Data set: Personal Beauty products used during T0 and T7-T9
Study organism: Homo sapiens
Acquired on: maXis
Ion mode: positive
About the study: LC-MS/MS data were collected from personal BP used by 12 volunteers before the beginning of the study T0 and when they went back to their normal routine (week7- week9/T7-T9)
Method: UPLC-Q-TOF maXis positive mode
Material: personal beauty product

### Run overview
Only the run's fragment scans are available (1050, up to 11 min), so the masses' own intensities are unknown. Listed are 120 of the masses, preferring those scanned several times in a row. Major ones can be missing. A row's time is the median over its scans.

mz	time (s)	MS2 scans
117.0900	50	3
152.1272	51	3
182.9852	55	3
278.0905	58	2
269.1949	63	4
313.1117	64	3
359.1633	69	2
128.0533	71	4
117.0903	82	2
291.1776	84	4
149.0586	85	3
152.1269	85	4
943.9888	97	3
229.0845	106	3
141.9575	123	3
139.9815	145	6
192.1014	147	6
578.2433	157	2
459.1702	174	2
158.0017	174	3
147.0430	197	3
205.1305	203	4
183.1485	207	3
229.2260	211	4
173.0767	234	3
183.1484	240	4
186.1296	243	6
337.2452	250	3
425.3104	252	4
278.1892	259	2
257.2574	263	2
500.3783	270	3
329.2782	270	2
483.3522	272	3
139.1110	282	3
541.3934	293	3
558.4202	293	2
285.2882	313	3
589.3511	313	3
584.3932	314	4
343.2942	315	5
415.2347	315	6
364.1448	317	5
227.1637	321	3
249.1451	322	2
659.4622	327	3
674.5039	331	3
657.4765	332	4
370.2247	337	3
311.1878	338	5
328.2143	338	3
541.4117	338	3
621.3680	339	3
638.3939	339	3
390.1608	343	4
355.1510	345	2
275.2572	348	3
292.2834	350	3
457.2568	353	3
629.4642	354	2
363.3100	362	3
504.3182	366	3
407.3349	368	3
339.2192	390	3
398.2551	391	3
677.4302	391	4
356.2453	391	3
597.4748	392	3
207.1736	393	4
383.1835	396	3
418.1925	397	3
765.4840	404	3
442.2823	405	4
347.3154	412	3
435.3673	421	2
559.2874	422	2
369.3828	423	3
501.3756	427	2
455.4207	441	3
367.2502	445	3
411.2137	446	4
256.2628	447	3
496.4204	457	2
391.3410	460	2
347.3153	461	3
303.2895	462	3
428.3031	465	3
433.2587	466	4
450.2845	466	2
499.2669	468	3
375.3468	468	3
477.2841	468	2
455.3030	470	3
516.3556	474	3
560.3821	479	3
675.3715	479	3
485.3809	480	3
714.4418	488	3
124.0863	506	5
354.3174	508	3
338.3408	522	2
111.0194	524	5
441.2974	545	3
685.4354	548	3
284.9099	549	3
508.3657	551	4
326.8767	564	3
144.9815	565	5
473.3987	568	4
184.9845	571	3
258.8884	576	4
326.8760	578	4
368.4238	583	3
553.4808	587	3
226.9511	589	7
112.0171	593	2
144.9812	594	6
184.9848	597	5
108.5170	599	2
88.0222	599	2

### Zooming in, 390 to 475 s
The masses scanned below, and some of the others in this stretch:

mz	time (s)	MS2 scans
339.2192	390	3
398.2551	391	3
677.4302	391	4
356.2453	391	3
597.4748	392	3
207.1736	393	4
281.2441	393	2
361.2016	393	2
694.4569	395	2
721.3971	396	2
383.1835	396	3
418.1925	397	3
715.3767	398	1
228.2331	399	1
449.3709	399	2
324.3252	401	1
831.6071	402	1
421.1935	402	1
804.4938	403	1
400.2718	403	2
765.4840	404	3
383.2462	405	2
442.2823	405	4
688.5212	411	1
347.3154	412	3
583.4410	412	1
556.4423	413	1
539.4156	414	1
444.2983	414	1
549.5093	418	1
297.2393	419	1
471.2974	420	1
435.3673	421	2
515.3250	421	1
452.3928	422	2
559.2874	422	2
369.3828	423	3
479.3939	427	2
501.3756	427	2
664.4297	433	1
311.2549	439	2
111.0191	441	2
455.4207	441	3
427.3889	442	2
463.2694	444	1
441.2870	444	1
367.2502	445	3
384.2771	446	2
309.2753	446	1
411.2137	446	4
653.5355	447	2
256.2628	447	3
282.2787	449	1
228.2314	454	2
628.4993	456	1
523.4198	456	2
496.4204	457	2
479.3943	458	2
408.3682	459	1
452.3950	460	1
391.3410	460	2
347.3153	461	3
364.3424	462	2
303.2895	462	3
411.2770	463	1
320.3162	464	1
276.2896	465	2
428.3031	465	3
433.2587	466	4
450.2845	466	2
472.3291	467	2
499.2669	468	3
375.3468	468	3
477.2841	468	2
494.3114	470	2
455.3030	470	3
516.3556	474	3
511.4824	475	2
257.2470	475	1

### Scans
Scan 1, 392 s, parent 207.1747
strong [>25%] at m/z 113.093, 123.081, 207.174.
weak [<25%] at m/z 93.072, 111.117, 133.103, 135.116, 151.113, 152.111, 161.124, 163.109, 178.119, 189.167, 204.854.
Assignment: Likely formula C14H22O ([M+H]+, ion C14H23O+).

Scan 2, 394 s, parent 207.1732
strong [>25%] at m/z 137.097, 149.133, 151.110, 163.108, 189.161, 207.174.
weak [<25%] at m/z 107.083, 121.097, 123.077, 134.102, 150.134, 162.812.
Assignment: Ion formula probably C14H23O+.

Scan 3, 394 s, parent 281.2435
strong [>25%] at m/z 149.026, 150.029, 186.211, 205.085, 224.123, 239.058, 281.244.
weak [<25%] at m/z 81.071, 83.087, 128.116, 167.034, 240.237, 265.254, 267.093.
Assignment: Small ions: 81.071 C6H9+.

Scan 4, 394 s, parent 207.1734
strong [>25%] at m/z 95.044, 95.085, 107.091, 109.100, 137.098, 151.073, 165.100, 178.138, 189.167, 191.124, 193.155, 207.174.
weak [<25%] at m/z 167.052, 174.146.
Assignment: Ion formula C14H23O+; adduct and structure open. A better scan would help confirm this. Some main peaks are unassigned, so the spectrum may be mixed.

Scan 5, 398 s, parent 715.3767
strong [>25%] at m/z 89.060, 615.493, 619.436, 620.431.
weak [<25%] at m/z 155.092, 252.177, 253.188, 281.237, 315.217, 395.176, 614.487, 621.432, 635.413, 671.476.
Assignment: Small ions: 89.060 C4H9O2+. Often a marker: 89.060 (polyethylene glycol unit); isomers are possible.

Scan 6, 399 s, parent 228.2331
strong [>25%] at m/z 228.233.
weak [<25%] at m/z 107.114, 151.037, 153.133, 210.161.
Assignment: Ion formula probably C14H30NO+. A better scan would help confirm this.

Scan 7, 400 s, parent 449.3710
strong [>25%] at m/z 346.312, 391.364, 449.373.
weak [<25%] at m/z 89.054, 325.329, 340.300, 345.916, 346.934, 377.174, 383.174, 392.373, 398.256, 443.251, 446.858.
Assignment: Ion formula probably C25H50N2NaO3+. A better scan would help confirm this.

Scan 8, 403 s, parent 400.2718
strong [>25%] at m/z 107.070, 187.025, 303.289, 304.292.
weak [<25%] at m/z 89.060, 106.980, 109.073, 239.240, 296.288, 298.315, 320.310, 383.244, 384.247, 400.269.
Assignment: Likely formula C18H38O6S ([M+NH4]+, ion C18H42NO6S+). (p = 0.80). Class: Organic sulfuric acids and derivatives.
Structure candidates for C18H38O6S [M+NH4]+, most likely first: 2-(2-tetradecoxyethoxy)ethyl hydrogen sulfate, CCCCCCCCCCCCCCOCCOCCOS(=O)(=O)O 0.51; none of these 0.49
Peaks: 400.269 = precursor; 383.244 = C18H39O6S+ (NH3 lost); 303.289 = C18H39O3+ (H3NO3S lost); 187.025 = C4H11O6S+; 107.070 = C4H11O3+; 106.980 = C2H3O3S+; 89.060 = C4H9O2+

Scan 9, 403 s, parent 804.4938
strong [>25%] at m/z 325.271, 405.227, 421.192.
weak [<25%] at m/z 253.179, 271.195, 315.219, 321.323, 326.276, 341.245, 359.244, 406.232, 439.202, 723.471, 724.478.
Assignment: Ion formula probably C36H79NNaO12S2+. This ion alone may not settle the call. (p = 0.67)

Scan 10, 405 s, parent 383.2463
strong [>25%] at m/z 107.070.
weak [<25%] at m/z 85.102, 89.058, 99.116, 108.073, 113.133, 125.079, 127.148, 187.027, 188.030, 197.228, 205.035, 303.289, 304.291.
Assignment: Appears at about the same time as scan 8, and the two masses fit one molecule, C18H38O6S, as [M+NH4]+ there and [M+H]+ here. [M+H]+ of C18H38O6S; probably 2-(2-tetradecoxyethoxy)ethyl hydrogen sulfate, CCCCCCCCCCCCCCOCCOCCOS(=O)(=O)O or a near isomer. (p = 0.75).
Peaks: 303.289 = C18H39O3+ (SO3 lost); 187.027 = C4H11O6S+ (C14H28 lost); 107.070 = C4H11O3+; 89.058 = C4H9O2+

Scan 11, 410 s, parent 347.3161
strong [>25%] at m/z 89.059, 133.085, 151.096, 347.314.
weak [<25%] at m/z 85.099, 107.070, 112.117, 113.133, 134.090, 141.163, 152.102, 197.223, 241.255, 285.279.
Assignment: Tentatively 2-[2-(2-tetradecoxyethoxy)ethoxy]ethanol, CCCCCCCCCCCCCCOCCOCCOCCO or a related isomer (C20H42O4, [M+H]+). (p = 0.52). Class: Organooxygen compounds.
Structure candidates for C20H42O4 [M+H]+, most likely first: 2-[2-(2-tetradecoxyethoxy)ethoxy]ethanol, CCCCCCCCCCCCCCOCCOCCOCCO 0.46; none of these 0.54
Peaks: 347.314 = precursor; 151.096 = C6H15O4+ (C14H28 lost); 141.163 = C10H21+; 113.133 = C8H17+; 107.070 = C4H11O3+

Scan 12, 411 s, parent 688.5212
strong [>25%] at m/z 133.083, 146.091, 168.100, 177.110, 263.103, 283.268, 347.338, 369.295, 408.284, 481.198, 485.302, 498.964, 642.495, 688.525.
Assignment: Ion formula probably C34H74NO12+. This ion alone may not settle the call. Some main peaks are unassigned, so the spectrum may be mixed.

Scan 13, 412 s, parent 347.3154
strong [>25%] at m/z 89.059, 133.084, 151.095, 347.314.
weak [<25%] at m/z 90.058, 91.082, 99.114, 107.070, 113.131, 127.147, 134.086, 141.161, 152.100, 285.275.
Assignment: Ion formula C20H43O4+; adduct and structure open. A better scan would help confirm this. Some main peaks are unassigned, so the spectrum may be mixed.

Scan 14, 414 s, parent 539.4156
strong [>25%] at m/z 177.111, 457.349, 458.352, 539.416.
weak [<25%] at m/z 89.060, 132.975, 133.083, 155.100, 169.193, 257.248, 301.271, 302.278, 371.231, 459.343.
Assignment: Ion formula probably C28H59O9+. (p = 0.85).
Structure candidates for C28H58O9 [M+H]+, most likely first: Octaethylene glycol monododecyl ether, CCCCCCCCCCCCOCCOCCOCCOCCOCCOCCOCCOCCO 0.46; CCCCCCCCCCCCC(O)COCCOCCOCCOCCOCCOCCOCCO 0.10; CCCCCCOCCOCCOCCOCCOCCOCCOCCOCCOCCCCCC 0.06; none of these 0.38
Peaks: 539.416 = precursor; 457.349 = C26H49O6+; 301.271 = C18H37O3+; 257.248 = C16H33O2+; 177.111 = C8H17O4+; 89.060 = C4H9O2+

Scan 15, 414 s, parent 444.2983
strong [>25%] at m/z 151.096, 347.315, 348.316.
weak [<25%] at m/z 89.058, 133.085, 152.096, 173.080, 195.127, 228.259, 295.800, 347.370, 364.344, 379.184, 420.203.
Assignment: Ion formula probably C20H46NO7S+. This ion alone may not settle the call. (p = 0.65).
Peaks: 347.315 = C20H43O4+ (H3NO3S lost); 173.080 = C8H13O4+; 151.096 = C6H15O4+; 133.085 = C6H13O3+

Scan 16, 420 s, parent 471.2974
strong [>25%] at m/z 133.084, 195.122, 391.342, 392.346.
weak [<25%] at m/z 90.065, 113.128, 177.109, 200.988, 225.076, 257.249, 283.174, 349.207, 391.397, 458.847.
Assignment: Tentatively CCCCCCCCCCCCCCOCCOCCOCCOCCOS(=O)(=O)O or a related isomer (C22H46O8S, [M+H]+). (p = 0.66). Class: Organic sulfuric acids and derivatives. A better scan would help confirm this.
Peaks: 391.342 = C22H47O5+ (SO3 lost); 283.174 = C12H27O7+ (C10H20OS lost); 257.249 = C16H33O2+; 195.122 = C8H19O5+; 133.084 = C6H13O3+

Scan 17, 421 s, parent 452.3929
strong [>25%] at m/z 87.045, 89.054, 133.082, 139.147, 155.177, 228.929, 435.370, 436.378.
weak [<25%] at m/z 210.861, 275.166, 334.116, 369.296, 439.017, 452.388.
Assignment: Ion formula probably C24H54NO6+. This ion alone may not settle the call. Some main peaks are unassigned, so the spectrum may be mixed.

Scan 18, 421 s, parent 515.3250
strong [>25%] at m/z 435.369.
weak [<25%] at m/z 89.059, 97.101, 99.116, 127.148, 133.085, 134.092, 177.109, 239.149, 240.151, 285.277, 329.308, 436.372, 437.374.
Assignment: Tentatively CCCCCCCCCCCCCCOCCOCCOCCOCCOCCOS(=O)(=O)O or a related isomer (C24H50O9S, [M+H]+). (p = 0.61). Class: Organic sulfuric acids and derivatives.
Peaks: 435.369 = C24H51O6+ (SO3 lost); 239.149 = C10H23O6+; 133.085 = C6H13O3+; 89.059 = C4H9O2+

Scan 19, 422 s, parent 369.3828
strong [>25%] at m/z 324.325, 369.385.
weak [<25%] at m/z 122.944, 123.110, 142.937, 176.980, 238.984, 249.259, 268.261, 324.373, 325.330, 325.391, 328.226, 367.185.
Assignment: [M+H]+ of C23H48N2O; probably Stearamidopropyl dimethylamine, CCCCCCCCCCCCCCCCCC(=O)NCCCN(C)C or a near isomer. (p = 0.76). Class: Fatty Acyls. A better scan would help confirm this.
Peaks: 369.385 = precursor; 324.325 = C21H42NO+ (C2H7N lost); 268.261 = C17H34NO+ (C6H15N lost)

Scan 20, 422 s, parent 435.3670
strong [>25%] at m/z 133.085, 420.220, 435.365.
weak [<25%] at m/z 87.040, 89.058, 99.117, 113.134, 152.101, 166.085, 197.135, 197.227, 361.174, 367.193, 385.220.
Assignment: Ion formula probably C24H51O6+. A better scan would help confirm this. Some main peaks are unassigned, so the spectrum may be mixed.

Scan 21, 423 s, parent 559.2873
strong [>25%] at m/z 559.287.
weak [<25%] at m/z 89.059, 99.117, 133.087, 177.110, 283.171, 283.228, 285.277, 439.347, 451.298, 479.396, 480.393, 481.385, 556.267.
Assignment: Appears at about the same time as scan 18, and together they fit one molecule, C24H50O9S, as [M+H]+ there and [M+2Na-H]+ here. Going by this scan only: Small ions: 99.117 C7H15+, 89.059 C4H9O2+. Often a marker: 89.059 (polyethylene glycol unit); isomers are possible.

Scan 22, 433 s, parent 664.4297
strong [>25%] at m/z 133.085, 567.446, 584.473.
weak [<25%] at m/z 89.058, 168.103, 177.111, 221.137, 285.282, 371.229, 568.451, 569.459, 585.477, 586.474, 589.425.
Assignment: Ion formula probably C30H66NO12S+.

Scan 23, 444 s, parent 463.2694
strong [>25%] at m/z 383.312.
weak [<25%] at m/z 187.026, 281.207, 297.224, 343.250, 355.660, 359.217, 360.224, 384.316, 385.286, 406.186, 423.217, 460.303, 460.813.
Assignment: Ion formula probably C21H44NaO7S+. (p = 0.57).
Structure candidates for C21H44O7S [M+Na]+, most likely first: 2-[2-(2-pentadecoxyethoxy)ethoxy]ethyl hydrogen sulfate, CCCCCCCCCCCCCCCOCCOCCOCCOS(=O)(=O)O 0.38; none of these 0.62
Peaks: 383.312 = C21H44NaO4+ (SO3 lost); 343.250 = C19H35O5+; 281.207 = C15H30NaO3+ (C6H14O4S lost); 187.026 = C4H11O6S+

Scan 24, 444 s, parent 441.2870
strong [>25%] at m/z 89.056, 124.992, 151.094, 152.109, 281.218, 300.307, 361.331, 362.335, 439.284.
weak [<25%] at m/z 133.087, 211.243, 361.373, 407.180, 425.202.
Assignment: [M+H]+ of C21H44O7S; probably 2-[2-(2-pentadecoxyethoxy)ethoxy]ethyl hydrogen sulfate, CCCCCCCCCCCCCCCOCCOCCOCCOS(=O)(=O)O or a near isomer. Some main peaks are unassigned, so the spectrum may be mixed.

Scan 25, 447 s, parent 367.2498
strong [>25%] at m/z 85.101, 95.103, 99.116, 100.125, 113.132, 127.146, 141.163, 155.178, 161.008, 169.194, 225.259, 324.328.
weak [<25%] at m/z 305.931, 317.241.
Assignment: Small ions: 169.194 C12H25+, 155.178 C11H23+, 141.163 C10H21+, 113.132 C8H17+, 99.116 C7H15+, 85.101 C6H13+.

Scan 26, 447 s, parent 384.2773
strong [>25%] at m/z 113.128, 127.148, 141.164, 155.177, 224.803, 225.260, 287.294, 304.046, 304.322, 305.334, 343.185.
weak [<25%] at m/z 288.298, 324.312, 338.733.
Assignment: Losses from the precursor: SO3 to 304.322. Small ions: 141.164 C10H21+, 127.148 C9H19+.

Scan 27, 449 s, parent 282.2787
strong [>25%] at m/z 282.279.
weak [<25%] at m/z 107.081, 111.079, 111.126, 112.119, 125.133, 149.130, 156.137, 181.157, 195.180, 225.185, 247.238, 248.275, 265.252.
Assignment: Ion formula C18H36NO+; adduct and structure open.

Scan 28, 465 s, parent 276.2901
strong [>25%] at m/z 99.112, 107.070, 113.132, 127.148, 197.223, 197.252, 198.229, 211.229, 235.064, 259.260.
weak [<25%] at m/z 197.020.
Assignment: Ion formula probably C16H38NO2+. This ion alone may not settle the call. Some main peaks are unassigned, so the spectrum may be mixed.

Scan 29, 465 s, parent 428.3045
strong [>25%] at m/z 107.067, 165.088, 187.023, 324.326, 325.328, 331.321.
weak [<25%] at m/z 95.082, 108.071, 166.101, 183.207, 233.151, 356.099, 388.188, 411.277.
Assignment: Losses from the precursor: NH3 to 411.277.

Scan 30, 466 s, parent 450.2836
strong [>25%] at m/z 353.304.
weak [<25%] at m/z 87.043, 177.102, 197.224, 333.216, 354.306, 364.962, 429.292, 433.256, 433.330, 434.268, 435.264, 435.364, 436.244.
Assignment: Losses from the precursor: NH3 to 433.256. Small ions: 87.043 C4H7O2+.

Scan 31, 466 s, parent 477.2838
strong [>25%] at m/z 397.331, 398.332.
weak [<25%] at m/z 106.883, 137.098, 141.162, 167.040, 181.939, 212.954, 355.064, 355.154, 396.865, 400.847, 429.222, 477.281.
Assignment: Likely formula C22H46O7S ([M+Na]+, ion C22H46NaO7S+). (p = 0.71). Class: Organic sulfuric acids and derivatives. A better scan would help confirm this.
Structure candidates for C22H46O7S [M+Na]+, most likely first: 2-[2-(2-hexadecoxyethoxy)ethoxy]ethyl hydrogen sulfate, CCCCCCCCCCCCCCCCOCCOCCOCCOS(=O)(=O)O 0.37; none of these 0.63
Peaks: 477.281 = precursor; 397.331 = C22H46NaO4+ (SO3 lost)

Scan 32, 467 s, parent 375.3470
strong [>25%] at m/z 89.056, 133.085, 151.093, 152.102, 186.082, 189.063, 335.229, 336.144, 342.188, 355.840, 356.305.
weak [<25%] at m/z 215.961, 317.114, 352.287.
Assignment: Ion formula probably C22H47O4+. A better scan would help confirm this. Some main peaks are unassigned, so the spectrum may be mixed.

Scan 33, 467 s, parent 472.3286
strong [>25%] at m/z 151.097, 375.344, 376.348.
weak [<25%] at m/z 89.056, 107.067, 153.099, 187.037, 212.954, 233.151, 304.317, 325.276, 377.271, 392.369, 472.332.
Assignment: Appears at about the same time as scan 31, and the two masses fit one molecule, C22H46O7S, as [M+Na]+ there and [M+NH4]+ here. The ion is then C22H50NO7S+.

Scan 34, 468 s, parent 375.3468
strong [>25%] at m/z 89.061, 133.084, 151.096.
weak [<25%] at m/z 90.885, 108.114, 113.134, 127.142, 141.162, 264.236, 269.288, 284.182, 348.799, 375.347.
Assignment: Ion formula probably C22H47O4+. A better scan would help confirm this.

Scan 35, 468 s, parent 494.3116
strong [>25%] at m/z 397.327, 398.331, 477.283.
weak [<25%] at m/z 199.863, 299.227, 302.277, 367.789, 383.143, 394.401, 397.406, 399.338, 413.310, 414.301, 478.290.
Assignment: Ion formula probably C22H49NNaO7S+. This ion alone may not settle the call. (p = 0.70).
Peaks: 477.283 = C22H46NaO7S+ (NH3 lost); 414.301 = C21H45NNaO3S+ (CH4O4 lost); 397.327 = C22H46NaO4+ (H3NO3S lost)

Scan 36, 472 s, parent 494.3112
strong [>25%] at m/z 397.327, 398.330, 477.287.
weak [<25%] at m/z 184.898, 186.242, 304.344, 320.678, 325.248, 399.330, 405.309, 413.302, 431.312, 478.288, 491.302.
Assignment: Ion formula probably C22H49NNaO7S+. This ion alone may not settle the call. (p = 0.68).
Peaks: 477.287 = C22H46NaO7S+ (NH3 lost); 397.327 = C22H46NaO4+ (H3NO3S lost)

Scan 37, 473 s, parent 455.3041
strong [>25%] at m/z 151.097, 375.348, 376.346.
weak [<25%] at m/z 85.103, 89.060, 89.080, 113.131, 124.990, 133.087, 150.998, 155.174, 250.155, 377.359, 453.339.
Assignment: Comes out with scan 31, and together they fit one molecule, C22H46O7S, as [M+Na]+ there and [M+H]+ here. The ion is then C22H47O7S+.
Peaks: 375.348 = C22H47O4+ (SO3 lost); 151.097 = C6H15O4+; 133.087 = C6H13O3+; 124.990 = C2H5O4S+; 89.060 = C4H9O2+

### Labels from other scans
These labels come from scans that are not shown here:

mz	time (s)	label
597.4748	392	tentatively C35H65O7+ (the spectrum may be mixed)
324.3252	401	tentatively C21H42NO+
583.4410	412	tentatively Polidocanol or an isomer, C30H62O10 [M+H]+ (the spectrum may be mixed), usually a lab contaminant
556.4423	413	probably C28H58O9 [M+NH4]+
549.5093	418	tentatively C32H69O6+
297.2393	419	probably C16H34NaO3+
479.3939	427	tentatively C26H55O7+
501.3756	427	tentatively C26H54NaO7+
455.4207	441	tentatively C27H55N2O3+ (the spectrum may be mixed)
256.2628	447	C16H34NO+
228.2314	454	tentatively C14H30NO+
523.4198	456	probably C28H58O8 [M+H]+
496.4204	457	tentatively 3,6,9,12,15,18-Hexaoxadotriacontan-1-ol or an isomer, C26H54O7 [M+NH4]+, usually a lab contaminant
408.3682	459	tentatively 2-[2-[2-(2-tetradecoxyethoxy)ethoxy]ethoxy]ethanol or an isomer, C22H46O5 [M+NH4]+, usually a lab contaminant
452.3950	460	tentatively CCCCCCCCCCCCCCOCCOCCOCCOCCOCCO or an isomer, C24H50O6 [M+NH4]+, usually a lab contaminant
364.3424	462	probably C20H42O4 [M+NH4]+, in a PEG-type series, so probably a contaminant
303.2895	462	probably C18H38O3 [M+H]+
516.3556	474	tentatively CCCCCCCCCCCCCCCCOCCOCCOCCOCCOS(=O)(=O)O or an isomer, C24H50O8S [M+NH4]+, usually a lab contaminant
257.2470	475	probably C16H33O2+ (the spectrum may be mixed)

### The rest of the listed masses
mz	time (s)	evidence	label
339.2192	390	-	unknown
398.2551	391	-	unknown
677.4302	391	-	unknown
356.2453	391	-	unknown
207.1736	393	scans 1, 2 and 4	probably C14H22O [M+H]+
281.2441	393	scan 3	unknown
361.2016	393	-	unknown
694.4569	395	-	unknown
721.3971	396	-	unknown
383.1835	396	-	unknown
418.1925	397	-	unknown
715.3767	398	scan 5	unknown
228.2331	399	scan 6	tentatively C14H30NO+
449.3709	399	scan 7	tentatively C25H50N2NaO3+
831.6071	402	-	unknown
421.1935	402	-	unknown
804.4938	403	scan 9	tentatively C36H79NNaO12S2+
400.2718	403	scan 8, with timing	probably [M+NH4]+ of the molecule that gives 383.2462 (C18H38O6S), usually a lab contaminant
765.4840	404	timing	probably [2M+H]+ of the molecule that gives 383.2462 (C18H38O6S), usually a lab contaminant
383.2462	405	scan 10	likely 2-(2-tetradecoxyethoxy)ethyl hydrogen sulfate or an isomer, C18H38O6S [M+H]+, usually a lab contaminant
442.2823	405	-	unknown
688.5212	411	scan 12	tentatively C34H74NO12+ (the spectrum may be mixed)
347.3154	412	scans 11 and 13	tentatively 2-[2-(2-tetradecoxyethoxy)ethoxy]ethanol or an isomer, C20H42O4 [M+H]+, usually a lab contaminant
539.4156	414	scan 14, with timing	probably [M+H]+ of the molecule that gives 556.4423 (C28H58O9)
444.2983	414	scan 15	tentatively C20H46NO7S+
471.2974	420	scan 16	tentatively CCCCCCCCCCCCCCOCCOCCOCCOCCOS(=O)(=O)O or an isomer, C22H46O8S [M+H]+, usually a lab contaminant
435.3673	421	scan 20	tentatively C24H51O6+ (the spectrum may be mixed)
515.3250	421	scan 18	tentatively CCCCCCCCCCCCCCOCCOCCOCCOCCOCCOS(=O)(=O)O or an isomer, C24H50O9S [M+H]+, usually a lab contaminant
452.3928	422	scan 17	tentatively C24H54NO6+ (the spectrum may be mixed)
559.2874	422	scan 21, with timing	probably [M+2Na-H]+ of the molecule that gives 515.3250 (tentatively CCCCCCCCCCCCCCOCCOCCOCCOCCOCCOS(=O)(=O)O or an isomer), usually a lab contaminant
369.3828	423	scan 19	likely Stearamidopropyl dimethylamine or an isomer, C23H48N2O [M+H]+, usually a lab contaminant
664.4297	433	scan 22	tentatively C30H66NO12S+
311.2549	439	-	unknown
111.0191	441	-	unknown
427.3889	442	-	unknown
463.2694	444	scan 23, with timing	probably [M+Na]+ of the molecule that gives 441.2870 (C21H44O7S), usually a lab contaminant
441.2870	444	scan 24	likely 2-[2-(2-pentadecoxyethoxy)ethoxy]ethyl hydrogen sulfate or an isomer, C21H44O7S [M+H]+ (the spectrum may be mixed), usually a lab contaminant
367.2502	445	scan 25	unknown
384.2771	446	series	likely an ethoxylated polymer, one of a series with steps of C2H4O
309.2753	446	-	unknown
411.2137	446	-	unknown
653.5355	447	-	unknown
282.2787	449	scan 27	probably C18H36NO+
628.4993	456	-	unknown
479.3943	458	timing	probably [M+H]+ of the molecule that gives 496.4204 (tentatively 3,6,9,12,15,18-Hexaoxadotriacontan-1-ol or an isomer), usually a lab contaminant
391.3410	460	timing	probably [M+H]+ of the molecule that gives 408.3682 (C22H46O5), usually a lab contaminant
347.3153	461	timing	probably [M+H]+ of the molecule that gives 364.3424 (C20H42O4), in a PEG-type series, so probably a contaminant
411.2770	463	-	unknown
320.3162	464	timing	probably [M+NH4]+ of the molecule that gives 303.2895 (C18H38O3)
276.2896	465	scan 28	tentatively C16H38NO2+ (the spectrum may be mixed), in a PEG-type series, so probably a contaminant
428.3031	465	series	likely an ethoxylated polymer, one of a series with steps of C2H4O
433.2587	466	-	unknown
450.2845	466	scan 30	unknown
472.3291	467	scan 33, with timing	probably [M+NH4]+ of the molecule that gives 477.2841 (C22H46O7S)
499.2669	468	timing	probably [M+2Na-H]+ of the molecule that gives 477.2841 (C22H46O7S)
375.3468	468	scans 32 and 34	tentatively C22H47O4+ (the spectrum may be mixed)
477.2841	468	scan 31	probably C22H46O7S [M+Na]+
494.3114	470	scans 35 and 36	tentatively C22H49NNaO7S+
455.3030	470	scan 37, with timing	probably [M+H]+ of the molecule that gives 477.2841 (C22H46O7S)
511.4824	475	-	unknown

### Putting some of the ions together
- At 405 s, 3 masses probably come from one molecule, likely 2-(2-tetradecoxyethoxy)ethyl hydrogen sulfate or an isomer (C18H38O6S), usually a lab contaminant: 383.2462 [M+H]+, 400.2718 [M+NH4]+ and 765.4840 [2M+H]+.
- At 413 s, 2 masses probably come from one molecule, C28H58O9: 556.4423 [M+NH4]+ and 539.4156 [M+H]+.
- At 421 s, 2 masses probably come from one molecule, tentatively CCCCCCCCCCCCCCOCCOCCOCCOCCOCCOS(=O)(=O)O or an isomer (C24H50O9S), usually a lab contaminant: 515.3250 [M+H]+ and 559.2874 [M+2Na-H]+.
- At 444 s, 2 masses probably come from one molecule, likely 2-[2-(2-pentadecoxyethoxy)ethoxy]ethyl hydrogen sulfate or an isomer (C21H44O7S), usually a lab contaminant: 441.2870 [M+H]+ and 463.2694 [M+Na]+.
- At 457 s, 2 masses probably come from one molecule, tentatively 3,6,9,12,15,18-Hexaoxadotriacontan-1-ol or an isomer (C26H54O7), usually a lab contaminant: 496.4204 [M+NH4]+ and 479.3943 [M+H]+.
- At 459 s, 2 masses probably come from one molecule, tentatively 2-[2-[2-(2-tetradecoxyethoxy)ethoxy]ethoxy]ethanol or an isomer (C22H46O5), usually a lab contaminant: 408.3682 [M+NH4]+ and 391.3410 [M+H]+.
- At 462 s, 2 masses probably come from one molecule, C20H42O4, in a PEG-type series, so probably a contaminant: 364.3424 [M+NH4]+ and 347.3153 [M+H]+.
- At 462 s, 2 masses probably come from one molecule, C18H38O3: 303.2895 [M+H]+ and 320.3162 [M+NH4]+.
- At 468 s, 4 masses probably come from one molecule, C22H46O7S: 477.2841 [M+Na]+, 455.3030 [M+H]+, 472.3291 [M+NH4]+ and 499.2669 [M+2Na-H]+.